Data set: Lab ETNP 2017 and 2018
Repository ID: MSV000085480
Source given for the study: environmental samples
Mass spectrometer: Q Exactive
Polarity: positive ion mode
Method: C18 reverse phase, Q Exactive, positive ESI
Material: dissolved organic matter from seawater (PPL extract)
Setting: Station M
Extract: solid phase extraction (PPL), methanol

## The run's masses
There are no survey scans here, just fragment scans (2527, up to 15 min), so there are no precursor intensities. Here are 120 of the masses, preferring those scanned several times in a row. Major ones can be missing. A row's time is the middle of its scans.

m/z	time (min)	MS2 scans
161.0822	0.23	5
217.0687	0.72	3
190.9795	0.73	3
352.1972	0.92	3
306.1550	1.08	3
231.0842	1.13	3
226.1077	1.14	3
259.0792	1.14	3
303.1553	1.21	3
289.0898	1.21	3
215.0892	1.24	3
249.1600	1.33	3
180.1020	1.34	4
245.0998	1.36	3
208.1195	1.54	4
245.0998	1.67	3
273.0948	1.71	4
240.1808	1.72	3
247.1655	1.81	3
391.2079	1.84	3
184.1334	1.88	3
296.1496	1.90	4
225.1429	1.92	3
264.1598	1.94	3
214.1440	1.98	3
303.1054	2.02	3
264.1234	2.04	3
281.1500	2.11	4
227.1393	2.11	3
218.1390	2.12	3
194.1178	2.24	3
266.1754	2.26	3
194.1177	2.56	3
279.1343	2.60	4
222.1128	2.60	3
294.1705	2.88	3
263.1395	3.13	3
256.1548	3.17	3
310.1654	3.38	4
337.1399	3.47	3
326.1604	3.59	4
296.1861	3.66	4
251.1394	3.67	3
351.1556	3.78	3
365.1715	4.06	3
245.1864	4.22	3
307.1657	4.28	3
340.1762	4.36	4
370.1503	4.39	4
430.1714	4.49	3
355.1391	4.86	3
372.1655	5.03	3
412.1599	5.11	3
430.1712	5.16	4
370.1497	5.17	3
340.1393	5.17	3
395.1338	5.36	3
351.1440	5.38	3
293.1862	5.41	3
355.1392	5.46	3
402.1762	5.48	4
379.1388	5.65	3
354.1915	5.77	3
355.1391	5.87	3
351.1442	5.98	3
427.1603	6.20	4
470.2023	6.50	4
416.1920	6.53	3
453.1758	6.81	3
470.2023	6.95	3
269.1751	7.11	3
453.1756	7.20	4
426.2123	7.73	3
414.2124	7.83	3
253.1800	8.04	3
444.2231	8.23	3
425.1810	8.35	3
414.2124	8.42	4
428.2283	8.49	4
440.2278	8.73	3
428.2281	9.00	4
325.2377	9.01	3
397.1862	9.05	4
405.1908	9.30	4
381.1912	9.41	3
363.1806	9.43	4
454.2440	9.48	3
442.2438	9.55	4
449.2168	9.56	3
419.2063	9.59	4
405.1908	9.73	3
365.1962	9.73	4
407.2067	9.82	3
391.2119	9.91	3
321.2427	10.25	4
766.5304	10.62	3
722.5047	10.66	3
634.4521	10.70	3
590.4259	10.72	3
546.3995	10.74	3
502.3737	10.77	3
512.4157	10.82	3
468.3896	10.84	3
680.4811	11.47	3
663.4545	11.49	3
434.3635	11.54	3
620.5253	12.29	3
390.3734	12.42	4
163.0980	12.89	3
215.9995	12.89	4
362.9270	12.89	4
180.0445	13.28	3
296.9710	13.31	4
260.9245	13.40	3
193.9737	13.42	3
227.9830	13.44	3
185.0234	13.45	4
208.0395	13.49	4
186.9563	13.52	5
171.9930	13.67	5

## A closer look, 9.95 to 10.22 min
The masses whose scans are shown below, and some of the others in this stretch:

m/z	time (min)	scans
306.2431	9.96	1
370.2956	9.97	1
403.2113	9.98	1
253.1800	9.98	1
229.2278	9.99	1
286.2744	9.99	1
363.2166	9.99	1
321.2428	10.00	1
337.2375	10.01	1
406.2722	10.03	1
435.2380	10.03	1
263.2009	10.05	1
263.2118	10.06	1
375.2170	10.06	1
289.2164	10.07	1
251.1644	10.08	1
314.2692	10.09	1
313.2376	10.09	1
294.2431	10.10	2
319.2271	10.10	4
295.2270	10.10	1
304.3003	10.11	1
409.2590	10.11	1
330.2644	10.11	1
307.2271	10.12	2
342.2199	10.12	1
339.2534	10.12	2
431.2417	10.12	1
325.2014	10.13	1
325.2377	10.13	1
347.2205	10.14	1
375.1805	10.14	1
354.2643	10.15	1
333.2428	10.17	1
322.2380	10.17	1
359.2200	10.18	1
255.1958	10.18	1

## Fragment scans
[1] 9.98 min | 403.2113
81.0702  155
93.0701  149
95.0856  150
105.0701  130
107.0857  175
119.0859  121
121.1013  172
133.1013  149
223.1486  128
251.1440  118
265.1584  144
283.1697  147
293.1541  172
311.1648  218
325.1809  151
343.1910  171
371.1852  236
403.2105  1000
The ion is C23H31O6+. Estimated probability 1.00.
Annotated peaks:
  403.2105 C23H31O6+ precursor
  371.1852 C22H27O5+
  343.1910 C21H27O4+
  325.1809 C21H25O3+
  311.1648 C20H23O3+
  293.1541 C20H21O2+
  283.1697 C19H23O2+
  265.1584 C19H21O+
  251.1440 C18H19O+
  223.1486 C17H19+
  133.1013 C10H13+
  121.1013 C9H13+
  119.0859 C9H11+
  107.0857 C8H11+
  105.0701 C8H9+
  95.0856 C7H11+
  93.0701 C7H9+
  81.0702 C6H9+

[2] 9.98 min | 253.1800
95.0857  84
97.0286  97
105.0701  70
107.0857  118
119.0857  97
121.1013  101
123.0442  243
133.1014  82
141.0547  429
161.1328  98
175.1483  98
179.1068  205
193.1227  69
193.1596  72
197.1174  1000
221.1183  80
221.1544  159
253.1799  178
Likely formula C15H24O3 ([M+H]+, ion C15H25O3+). Estimated probability 0.92.
Annotated peaks:
  253.1799 C15H25O3+ precursor
  221.1544 C14H21O2+
  197.1174 C11H17O3+
  193.1596 C13H21O+
  193.1227 C12H17O2+
  179.1068 C11H15O2+
  175.1483 C13H19+
  161.1328 C12H17+
  141.0547 C7H9O3+
  133.1014 C10H13+
  123.0442 C7H7O2+
  121.1013 C9H13+
  119.0857 C9H11+
  107.0857 C8H11+
  105.0701 C8H9+
  97.0286 C5H5O2+
  95.0857 C7H11+

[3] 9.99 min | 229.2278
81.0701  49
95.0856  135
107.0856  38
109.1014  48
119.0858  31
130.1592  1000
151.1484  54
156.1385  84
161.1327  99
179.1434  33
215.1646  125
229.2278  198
Likely formula C13H28N2O ([M+H]+, ion C13H29N2O+). Estimated probability 0.90.
Annotated peaks:
  229.2278 C13H29N2O+ precursor
  156.1385 C9H18NO+
  151.1484 C11H19+
  130.1592 C8H20N+
  109.1014 C8H13+
  95.0856 C7H11+
  81.0701 C6H9+
Ranked candidates for C13H28N2O [M+H]+:
  1,1,3-tributylurea, CCCCNC(=O)N(CCCC)CCCC (0.21)
  other (0.79)

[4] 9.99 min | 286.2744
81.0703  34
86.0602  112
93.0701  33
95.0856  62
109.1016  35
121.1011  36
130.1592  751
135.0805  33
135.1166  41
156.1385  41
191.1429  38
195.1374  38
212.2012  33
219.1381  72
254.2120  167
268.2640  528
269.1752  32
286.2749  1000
Likely formula C17H35NO2 ([M+H]+, ion C17H36NO2+). Estimated probability 0.83.
Annotated peaks:
  286.2749 C17H36NO2+ precursor
  268.2640 C17H34NO+
  212.2012 C13H26NO+
  156.1385 C9H18NO+
  135.1166 C10H15+
  130.1592 C8H20N+
  121.1011 C9H13+
  109.1016 C8H13+
  95.0856 C7H11+
  93.0701 C7H9+
  86.0602 C4H8NO+
  81.0703 C6H9+
Ranked candidates for C17H35NO2 [M+H]+:
  CCCCCCCCNC(=O)CC(O)CCCCCC (in silico) (0.11)
  CCCCCCCCNC(=O)CCCCCCCCO (in silico) (0.09)
  other (0.80)

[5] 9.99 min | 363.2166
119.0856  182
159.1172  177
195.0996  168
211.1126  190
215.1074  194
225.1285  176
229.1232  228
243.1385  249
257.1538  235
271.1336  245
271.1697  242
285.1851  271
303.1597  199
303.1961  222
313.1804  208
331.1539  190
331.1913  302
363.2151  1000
The ion is C21H31O5+. Estimated probability 1.00.
Annotated peaks:
  363.2151 C21H31O5+ precursor
  331.1913 C20H27O4+
  313.1804 C20H25O3+
  303.1961 C19H27O3+
  303.1597 C18H23O4+
  285.1851 C19H25O2+
  271.1697 C18H23O2+
  257.1538 C17H21O2+
  243.1385 C16H19O2+
  229.1232 C15H17O2+
  215.1074 C14H15O2+
  159.1172 C12H15+
  119.0856 C9H11+

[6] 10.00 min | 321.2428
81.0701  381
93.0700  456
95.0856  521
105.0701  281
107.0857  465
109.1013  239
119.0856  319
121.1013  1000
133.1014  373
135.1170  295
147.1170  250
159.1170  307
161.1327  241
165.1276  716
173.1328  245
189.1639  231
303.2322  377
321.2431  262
The ion is C20H33O3+. Estimated probability 1.00.
Annotated peaks:
  321.2431 C20H33O3+ precursor
  303.2322 C20H31O2+
  189.1639 C14H21+
  173.1328 C13H17+
  165.1276 C11H17O+
  161.1327 C12H17+
  159.1170 C12H15+
  147.1170 C11H15+
  135.1170 C10H15+
  133.1014 C10H13+
  121.1013 C9H13+
  119.0856 C9H11+
  109.1013 C8H13+
  107.0857 C8H11+
  105.0701 C8H9+
  95.0856 C7H11+
  93.0700 C7H9+
  81.0701 C6H9+

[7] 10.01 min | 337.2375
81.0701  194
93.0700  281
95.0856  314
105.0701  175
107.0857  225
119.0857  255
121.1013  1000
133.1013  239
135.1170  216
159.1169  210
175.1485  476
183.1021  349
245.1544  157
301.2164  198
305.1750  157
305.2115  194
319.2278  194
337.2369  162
The ion is C20H33O4+. Estimated probability 1.00.
Annotated peaks:
  337.2369 C20H33O4+ precursor
  319.2278 C20H31O3+
  305.2115 C19H29O3+
  301.2164 C20H29O2+
  183.1021 C10H15O3+
  175.1485 C13H19+
  159.1169 C12H15+
  135.1170 C10H15+
  133.1013 C10H13+
  121.1013 C9H13+
  119.0857 C9H11+
  107.0857 C8H11+
  105.0701 C8H9+
  95.0856 C7H11+
  93.0700 C7H9+
  81.0701 C6H9+

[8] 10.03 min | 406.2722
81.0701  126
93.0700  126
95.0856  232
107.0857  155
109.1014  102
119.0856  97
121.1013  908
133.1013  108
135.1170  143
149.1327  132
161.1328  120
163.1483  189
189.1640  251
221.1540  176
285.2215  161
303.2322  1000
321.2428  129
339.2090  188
Formula candidates: C20H41NO5P+, score 0.26. Fragments with one fitting formula: 163.1483 C12H19+, 161.1328 C12H17+, 149.1327 C11H17+, 135.1170 C10H15+, 133.1013 C10H13+, 121.1013 C9H13+, 119.0856 C9H11+, 109.1014 C8H13+, 107.0857 C8H11+, 95.0856 C7H11+, 93.0700 C7H9+, 81.0701 C6H9+.

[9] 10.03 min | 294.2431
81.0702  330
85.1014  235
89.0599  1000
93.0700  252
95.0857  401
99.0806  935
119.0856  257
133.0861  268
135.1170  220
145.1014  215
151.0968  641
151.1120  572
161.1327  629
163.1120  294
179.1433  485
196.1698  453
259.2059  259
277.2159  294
The ion is C18H32NO2+. Estimated probability 0.91.
Annotated peaks:
  277.2159 C18H29O2+
  259.2059 C18H27O+
  196.1698 C12H22NO+
  179.1433 C12H19O+
  163.1120 C11H15O+
  161.1327 C12H17+
  151.1120 C10H15O+
  145.1014 C11H13+
  135.1170 C10H15+
  119.0856 C9H11+
  99.0806 C6H11O+
  95.0857 C7H11+
  93.0700 C7H9+
  85.1014 C6H13+
  81.0702 C6H9+

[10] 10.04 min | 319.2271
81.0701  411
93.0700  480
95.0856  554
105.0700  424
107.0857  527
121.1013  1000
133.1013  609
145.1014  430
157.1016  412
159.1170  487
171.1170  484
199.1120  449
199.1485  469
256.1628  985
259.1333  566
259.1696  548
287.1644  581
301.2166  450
Likely formula C20H30O3 ([M+H]+, ion C20H31O3+). Estimated probability 0.78.
Annotated peaks:
  301.2166 C20H29O2+
  259.1696 C17H23O2+
  199.1485 C15H19+
  171.1170 C13H15+
  159.1170 C12H15+
  157.1016 C12H13+
  145.1014 C11H13+
  133.1013 C10H13+
  121.1013 C9H13+
  107.0857 C8H11+
  105.0700 C8H9+
  95.0856 C7H11+
  93.0700 C7H9+
  81.0701 C6H9+

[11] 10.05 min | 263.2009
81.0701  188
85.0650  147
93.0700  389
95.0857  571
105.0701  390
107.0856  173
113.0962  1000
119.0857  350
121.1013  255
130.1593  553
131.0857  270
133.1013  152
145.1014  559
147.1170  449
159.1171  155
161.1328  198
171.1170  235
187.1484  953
The ion is C17H27O2+. Estimated probability 1.00.
Annotated peaks:
  187.1484 C14H19+
  161.1328 C12H17+
  159.1171 C12H15+
  147.1170 C11H15+
  145.1014 C11H13+
  133.1013 C10H13+
  131.0857 C10H11+
  121.1013 C9H13+
  119.0857 C9H11+
  113.0962 C7H13O+
  107.0856 C8H11+
  105.0701 C8H9+
  95.0857 C7H11+
  93.0700 C7H9+
  85.0650 C5H9O+
  81.0701 C6H9+

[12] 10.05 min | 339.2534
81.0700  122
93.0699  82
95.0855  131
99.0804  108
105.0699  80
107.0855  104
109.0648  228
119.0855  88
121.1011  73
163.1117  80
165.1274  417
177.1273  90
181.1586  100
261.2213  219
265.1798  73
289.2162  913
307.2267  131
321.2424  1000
Likely formula C20H34O4 ([M+H]+, ion C20H35O4+). Estimated probability 0.99.
Annotated peaks:
  321.2424 C20H33O3+
  307.2267 C19H31O3+
  289.2162 C19H29O2+
  265.1798 C16H25O3+
  261.2213 C18H29O+
  181.1586 C12H21O+
  177.1273 C12H17O+
  165.1274 C11H17O+
  163.1117 C11H15O+
  121.1011 C9H13+
  119.0855 C9H11+
  109.0648 C7H9O+
  107.0855 C8H11+
  105.0699 C8H9+
  99.0804 C6H11O+
  95.0855 C7H11+
  93.0699 C7H9+
  81.0700 C6H9+

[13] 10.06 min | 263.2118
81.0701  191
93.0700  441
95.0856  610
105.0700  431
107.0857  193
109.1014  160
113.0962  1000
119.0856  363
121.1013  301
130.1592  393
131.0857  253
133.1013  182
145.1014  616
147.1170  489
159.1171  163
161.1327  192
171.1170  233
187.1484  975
Formula candidates: C16H27N2O+, score 0.56. Assuming C16H27N2O+: fragments: 187.1484 C14H19+, 171.1170 C13H15+, 161.1327 C12H17+, 159.1171 C12H15+, 147.1170 C11H15+, 145.1014 C11H13+, 133.1013 C10H13+, 131.0857 C10H11+, 130.1592 C8H20N+, 121.1013 C9H13+, 119.0856 C9H11+, 113.0962 C7H13O+, 109.1014 C8H13+, 107.0857 C8H11+, 105.0700 C8H9+, 95.0856 C7H11+, 93.0700 C7H9+, 81.0701 C6H9+.

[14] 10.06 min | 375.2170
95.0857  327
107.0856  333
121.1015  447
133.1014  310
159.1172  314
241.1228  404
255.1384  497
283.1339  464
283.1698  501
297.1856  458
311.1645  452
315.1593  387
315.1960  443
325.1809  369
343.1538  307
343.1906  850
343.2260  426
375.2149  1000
The ion is C22H31O5+. Estimated probability 1.00.
Annotated peaks:
  375.2149 C22H31O5+ precursor
  343.1906 C21H27O4+
  325.1809 C21H25O3+
  315.1960 C20H27O3+
  315.1593 C19H23O4+
  311.1645 C20H23O3+
  297.1856 C20H25O2+
  283.1698 C19H23O2+
  255.1384 C17H19O2+
  241.1228 C16H17O2+
  159.1172 C12H15+
  133.1014 C10H13+
  121.1015 C9H13+
  107.0856 C8H11+
  95.0857 C7H11+

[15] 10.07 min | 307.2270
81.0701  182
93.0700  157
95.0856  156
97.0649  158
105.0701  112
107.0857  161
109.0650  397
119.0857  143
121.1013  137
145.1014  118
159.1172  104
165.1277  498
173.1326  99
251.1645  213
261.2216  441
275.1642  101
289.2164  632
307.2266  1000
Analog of 8-[3-oxo-2-[(E)-pent-2-enyl]cyclopenten-1-yl]octanoic acid (CCC=CCC1=C(CCCCCCCC(=O)O)CCC1=O); mass difference +14.0157, +CH2. (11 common, 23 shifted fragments) So [M+H]+ of C19H30O3. Treat the relationship as a lead only.
Annotated peaks:
  307.2266 C19H31O3+ precursor
  289.2164 C19H29O2+
  261.2216 C18H29O+
  173.1326 C13H17+
  159.1172 C12H15+
  145.1014 C11H13+
  121.1013 C9H13+
  119.0857 C9H11+
  109.0650 C7H9O+
  107.0857 C8H11+
  105.0701 C8H9+
  97.0649 C6H9O+
  95.0856 C7H11+
  93.0700 C7H9+
  81.0701 C6H9+

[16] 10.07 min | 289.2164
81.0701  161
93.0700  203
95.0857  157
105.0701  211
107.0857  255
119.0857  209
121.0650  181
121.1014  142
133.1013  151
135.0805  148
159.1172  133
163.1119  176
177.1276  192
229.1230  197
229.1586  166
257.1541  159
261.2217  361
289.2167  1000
Elutes with scan 15, and together they fit one molecule, C19H30O3, as [M+H]+ there and [M+H-H2O]+ here. So this ion is probably C19H29O2+.
Annotated peaks:
  289.2167 C19H29O2+ precursor
  261.2217 C18H29O+
  229.1586 C16H21O+
  177.1276 C12H17O+
  163.1119 C11H15O+
  159.1172 C12H15+
  135.0805 C9H11O+
  133.1013 C10H13+
  121.1014 C9H13+
  121.0650 C8H9O+
  119.0857 C9H11+
  107.0857 C8H11+
  105.0701 C8H9+
  95.0857 C7H11+
  93.0700 C7H9+
  81.0701 C6H9+

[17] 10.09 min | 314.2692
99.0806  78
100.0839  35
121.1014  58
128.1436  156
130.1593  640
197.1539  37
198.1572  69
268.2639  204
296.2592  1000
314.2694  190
Likely formula C18H35NO3 ([M+H]+, ion C18H36NO3+). Estimated probability 0.98. Class: Fatty Acyls.
Annotated peaks:
  314.2694 C18H36NO3+ precursor
  296.2592 C18H34NO2+
  268.2639 C17H34NO+
  130.1593 C8H20N+
  128.1436 C8H18N+
  121.1014 C9H13+
  99.0806 C6H11O+
Ranked candidates for C18H35NO3 [M+H]+:
  CCCCN(CCCC)C(=O)CCCCCCCCC(=O)O (in silico) (0.16)
  10-(octylamino)-10-oxodecanoic acid, CCCCCCCCNC(=O)CCCCCCCCC(=O)O (0.11)
  other (0.73)

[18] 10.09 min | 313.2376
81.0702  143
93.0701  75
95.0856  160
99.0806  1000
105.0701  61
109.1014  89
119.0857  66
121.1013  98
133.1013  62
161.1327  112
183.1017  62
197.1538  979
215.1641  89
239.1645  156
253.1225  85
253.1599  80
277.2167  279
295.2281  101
The ion is C18H33O4+. Estimated probability 1.00.
Annotated peaks:
  277.2167 C18H29O2+
  239.1645 C14H23O3+
  215.1641 C12H23O3+
  197.1538 C12H21O2+
  183.1017 C10H15O3+
  161.1327 C12H17+
  133.1013 C10H13+
  121.1013 C9H13+
  119.0857 C9H11+
  109.1014 C8H13+
  105.0701 C8H9+
  99.0806 C6H11O+
  95.0856 C7H11+
  93.0701 C7H9+
  81.0702 C6H9+

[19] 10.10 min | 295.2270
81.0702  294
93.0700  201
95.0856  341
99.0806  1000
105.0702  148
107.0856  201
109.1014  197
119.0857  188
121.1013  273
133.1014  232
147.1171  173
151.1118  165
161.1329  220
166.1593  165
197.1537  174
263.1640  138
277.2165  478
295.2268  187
The ion is C18H31O3+. Estimated probability 1.00.
Annotated peaks:
  295.2268 C18H31O3+ precursor
  277.2165 C18H29O2+
  197.1537 C12H21O2+
  161.1329 C12H17+
  151.1118 C10H15O+
  147.1171 C11H15+
  133.1014 C10H13+
  121.1013 C9H13+
  119.0857 C9H11+
  109.1014 C8H13+
  107.0856 C8H11+
  105.0702 C8H9+
  99.0806 C6H11O+
  95.0856 C7H11+
  93.0700 C7H9+
  81.0702 C6H9+

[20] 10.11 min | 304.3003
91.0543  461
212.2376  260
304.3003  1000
Benzododecinium, CCCCCCCCCCCC[N+](C)(C)Cc1ccccc1 or a close isomer (C21H38N, [M]+). Estimated probability 0.97. Class: Benzene and substituted derivatives.
Annotated peaks:
  304.3003 C21H38N+ precursor
  212.2376 C14H30N+
  91.0543 C7H7+

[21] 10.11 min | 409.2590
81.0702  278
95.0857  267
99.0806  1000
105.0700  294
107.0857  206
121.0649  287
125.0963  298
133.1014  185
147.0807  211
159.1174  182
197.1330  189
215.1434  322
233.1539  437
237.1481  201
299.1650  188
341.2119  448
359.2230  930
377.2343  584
Tentative composition C23H37O6+. Estimated probability 0.59.
Annotated peaks:
  359.2230 C22H31O4+
  341.2119 C22H29O3+
  237.1481 C14H21O3+
  233.1539 C15H21O2+
  215.1434 C15H19O+
  197.1330 C15H17+
  159.1174 C12H15+
  147.0807 C10H11O+
  133.1014 C10H13+
  125.0963 C8H13O+
  121.0649 C8H9O+
  107.0857 C8H11+
  105.0700 C8H9+
  99.0806 C6H11O+
  95.0857 C7H11+
  81.0702 C6H9+

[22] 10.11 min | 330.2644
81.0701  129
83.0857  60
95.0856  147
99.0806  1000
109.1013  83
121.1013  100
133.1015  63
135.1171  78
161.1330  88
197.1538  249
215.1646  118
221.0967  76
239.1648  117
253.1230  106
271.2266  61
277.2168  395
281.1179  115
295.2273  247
Likely formula C18H32O4 ([M+NH4]+, ion C18H36NO4+). Estimated probability 0.92.
Annotated peaks:
  295.2273 C18H31O3+
  277.2168 C18H29O2+
  271.2266 C16H31O3+
  215.1646 C12H23O3+
  197.1538 C12H21O2+
  161.1330 C12H17+
  135.1171 C10H15+
  133.1015 C10H13+
  121.1013 C9H13+
  109.1013 C8H13+
  99.0806 C6H11O+
  95.0856 C7H11+
  83.0857 C6H11+
  81.0701 C6H9+

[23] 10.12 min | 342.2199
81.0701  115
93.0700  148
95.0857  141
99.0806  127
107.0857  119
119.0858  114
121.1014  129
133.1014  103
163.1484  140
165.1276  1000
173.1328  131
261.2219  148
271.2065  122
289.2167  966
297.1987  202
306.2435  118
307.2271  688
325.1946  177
Mass differences fit NH3 to 325.1946, HCl to 306.2435, CH3NO to 297.1987. Fragments with one fitting formula: 173.1328 C13H17+, 165.1276 C11H17O+, 163.1484 C12H19+, 133.1014 C10H13+, 121.1014 C9H13+, 119.0858 C9H11+, 107.0857 C8H11+, 99.0806 C6H11O+, 95.0857 C7H11+, 93.0700 C7H9+, 81.0701 C6H9+.

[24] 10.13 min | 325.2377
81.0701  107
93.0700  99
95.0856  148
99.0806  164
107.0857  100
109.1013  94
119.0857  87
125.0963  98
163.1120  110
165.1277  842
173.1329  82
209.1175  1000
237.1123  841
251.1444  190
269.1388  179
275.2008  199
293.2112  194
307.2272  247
Likely formula C19H32O4 ([M+H]+, ion C19H33O4+). Estimated probability 0.76.
Annotated peaks:
  307.2272 C19H31O3+
  293.2112 C18H29O3+
  275.2008 C18H27O2+
  209.1175 C12H17O3+
  173.1329 C13H17+
  165.1277 C11H17O+
  163.1120 C11H15O+
  125.0963 C8H13O+
  119.0857 C9H11+
  109.1013 C8H13+
  107.0857 C8H11+
  99.0806 C6H11O+
  95.0856 C7H11+
  93.0700 C7H9+
  81.0701 C6H9+

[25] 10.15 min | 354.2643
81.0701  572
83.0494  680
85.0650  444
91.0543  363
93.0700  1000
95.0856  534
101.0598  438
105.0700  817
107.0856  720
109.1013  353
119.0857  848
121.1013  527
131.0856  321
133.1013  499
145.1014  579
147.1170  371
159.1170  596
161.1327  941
The ion is C20H36NO4+. Estimated probability 1.00.
Annotated peaks:
  161.1327 C12H17+
  159.1170 C12H15+
  147.1170 C11H15+
  145.1014 C11H13+
  133.1013 C10H13+
  131.0856 C10H11+
  121.1013 C9H13+
  119.0857 C9H11+
  109.1013 C8H13+
  107.0856 C8H11+
  105.0700 C8H9+
  101.0598 C5H9O2+
  95.0856 C7H11+
  93.0700 C7H9+
  91.0543 C7H7+
  85.0650 C5H9O+
  83.0494 C5H7O+
  81.0701 C6H9+

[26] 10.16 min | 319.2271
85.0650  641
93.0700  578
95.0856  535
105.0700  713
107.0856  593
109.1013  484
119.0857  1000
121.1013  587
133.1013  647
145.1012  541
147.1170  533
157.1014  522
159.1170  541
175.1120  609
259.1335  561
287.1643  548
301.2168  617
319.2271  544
The ion is C20H31O3+. Estimated probability 1.00.
Annotated peaks:
  319.2271 C20H31O3+ precursor
  301.2168 C20H29O2+
  175.1120 C12H15O+
  159.1170 C12H15+
  157.1014 C12H13+
  147.1170 C11H15+
  145.1012 C11H13+
  133.1013 C10H13+
  121.1013 C9H13+
  119.0857 C9H11+
  109.1013 C8H13+
  107.0856 C8H11+
  105.0700 C8H9+
  95.0856 C7H11+
  93.0700 C7H9+
  85.0650 C5H9O+

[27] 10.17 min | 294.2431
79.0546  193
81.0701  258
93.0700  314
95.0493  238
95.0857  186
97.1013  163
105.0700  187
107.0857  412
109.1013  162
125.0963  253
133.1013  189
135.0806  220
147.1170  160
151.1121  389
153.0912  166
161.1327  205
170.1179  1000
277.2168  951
The ion is C18H32NO2+. Estimated probability 0.98.
Annotated peaks:
  277.2168 C18H29O2+
  170.1179 C9H16NO2+
  161.1327 C12H17+
  153.0912 C9H13O2+
  151.1121 C10H15O+
  147.1170 C11H15+
  135.0806 C9H11O+
  133.1013 C10H13+
  125.0963 C8H13O+
  109.1013 C8H13+
  107.0857 C8H11+
  105.0700 C8H9+
  97.1013 C7H13+
  95.0857 C7H11+
  95.0493 C6H7O+
  93.0700 C7H9+
  81.0701 C6H9+
  79.0546 C6H7+

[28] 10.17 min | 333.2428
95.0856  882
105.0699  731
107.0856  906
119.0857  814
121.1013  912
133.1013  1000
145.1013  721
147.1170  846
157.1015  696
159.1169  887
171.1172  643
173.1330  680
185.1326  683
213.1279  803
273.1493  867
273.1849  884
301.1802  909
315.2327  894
The ion is C21H33O3+. Estimated probability 1.00.
Annotated peaks:
  315.2327 C21H31O2+
  273.1849 C18H25O2+
  185.1326 C14H17+
  173.1330 C13H17+
  171.1172 C13H15+
  159.1169 C12H15+
  157.1015 C12H13+
  147.1170 C11H15+
  145.1013 C11H13+
  133.1013 C10H13+
  121.1013 C9H13+
  119.0857 C9H11+
  107.0856 C8H11+
  105.0699 C8H9+
  95.0856 C7H11+
Ranked candidates for C21H32O3 [M+H]+:
  5beta-dihydrodeoxycorticosterone, CC12CCC(=O)CC1CCC1C2CCC2(C)C(C(=O)CO)CCC12 (0.10)
  other (0.90)

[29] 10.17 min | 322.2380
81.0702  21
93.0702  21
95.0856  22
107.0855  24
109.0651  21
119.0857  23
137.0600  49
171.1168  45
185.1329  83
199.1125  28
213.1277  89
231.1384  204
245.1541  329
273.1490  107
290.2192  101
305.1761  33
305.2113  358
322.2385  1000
The ion is C19H32NO3+. Estimated probability 0.99.
Annotated peaks:
  322.2385 C19H32NO3+ precursor
  305.2113 C19H29O3+
  245.1541 C16H21O2+
  171.1168 C13H15+
  137.0600 C8H9O2+
  119.0857 C9H11+
  109.0651 C7H9O+
  107.0855 C8H11+
  95.0856 C7H11+
  93.0702 C7H9+
  81.0702 C6H9+

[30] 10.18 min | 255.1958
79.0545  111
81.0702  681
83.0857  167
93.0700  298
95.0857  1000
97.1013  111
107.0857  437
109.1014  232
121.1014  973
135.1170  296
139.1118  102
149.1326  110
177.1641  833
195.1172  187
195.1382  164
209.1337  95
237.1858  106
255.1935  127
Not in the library, but it fragments like delta-Tridecalactone (CCCCCCCCC1CCCC(=O)O1) offset by +42.0106 = +C2H2O. (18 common, 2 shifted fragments) Ion C15H27O3+, neutral C15H26O3. The scaffold is a hypothesis.
Annotated peaks:
  255.1935 C15H27O3+ precursor
  237.1858 C15H25O2+
  195.1382 C12H19O2+
  177.1641 C13H21+
  149.1326 C11H17+
  139.1118 C9H15O+
  135.1170 C10H15+
  121.1014 C9H13+
  109.1014 C8H13+
  107.0857 C8H11+
  97.1013 C7H13+
  95.0857 C7H11+
  93.0700 C7H9+
  83.0857 C6H11+
  81.0702 C6H9+

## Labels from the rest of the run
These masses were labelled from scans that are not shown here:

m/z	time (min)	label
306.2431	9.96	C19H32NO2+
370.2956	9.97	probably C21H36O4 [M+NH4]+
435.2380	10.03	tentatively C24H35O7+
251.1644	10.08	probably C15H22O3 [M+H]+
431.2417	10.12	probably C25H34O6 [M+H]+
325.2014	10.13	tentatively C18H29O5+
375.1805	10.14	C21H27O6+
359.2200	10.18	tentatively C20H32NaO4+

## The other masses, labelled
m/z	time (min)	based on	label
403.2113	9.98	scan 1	C23H31O6+
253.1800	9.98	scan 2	probably C15H24O3 [M+H]+
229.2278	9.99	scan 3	probably C13H28N2O [M+H]+
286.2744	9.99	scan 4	probably C17H35NO2 [M+H]+
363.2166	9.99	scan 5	C21H31O5+
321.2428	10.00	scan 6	C20H33O3+
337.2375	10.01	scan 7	C20H33O4+
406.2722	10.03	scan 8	unassigned
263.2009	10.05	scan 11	C17H27O2+
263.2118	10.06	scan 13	unassigned
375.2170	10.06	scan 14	C22H31O5+
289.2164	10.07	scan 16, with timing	probably [M+H-2H2O]+ of the molecule that gives 325.2377 (C19H32O4)
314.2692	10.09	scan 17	probably C18H35NO3 [M+H]+
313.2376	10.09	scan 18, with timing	probably [M+H]+ of the molecule that gives 330.2644 (C18H32O4)
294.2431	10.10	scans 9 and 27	C18H32NO2+
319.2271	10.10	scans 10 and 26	probably C20H30O3 [M+H]+
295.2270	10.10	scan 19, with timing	probably [M+H-H2O]+ of the molecule that gives 330.2644 (C18H32O4)
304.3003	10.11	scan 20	Benzododecinium or an isomer, C21H38N [M]+, usually a lab contaminant
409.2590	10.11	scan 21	tentatively C23H37O6+
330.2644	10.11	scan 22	probably C18H32O4 [M+NH4]+
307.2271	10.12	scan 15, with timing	probably [M+H-H2O]+ of the molecule that gives 325.2377 (C19H32O4)
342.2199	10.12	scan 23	unassigned
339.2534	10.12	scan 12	probably C20H34O4 [M+H]+
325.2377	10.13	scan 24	probably C19H32O4 [M+H]+
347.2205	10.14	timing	probably [M+Na]+ of the molecule that gives 325.2377 (C19H32O4)
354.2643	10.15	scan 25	C20H36NO4+
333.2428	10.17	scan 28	C21H33O3+
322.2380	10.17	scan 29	C19H32NO3+
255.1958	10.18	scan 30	C15H27O3+

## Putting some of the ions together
- At 10.11 min, 3 masses probably come from one molecule, C18H32O4: 330.2644 [M+NH4]+, 313.2376 [M+H]+ and 295.2270 [M+H-H2O]+.
- At 10.13 min, 4 masses probably come from one molecule, C19H32O4: 325.2377 [M+H]+, 347.2205 [M+Na]+, 307.2271 [M+H-H2O]+ and 289.2164 [M+H-2H2O]+.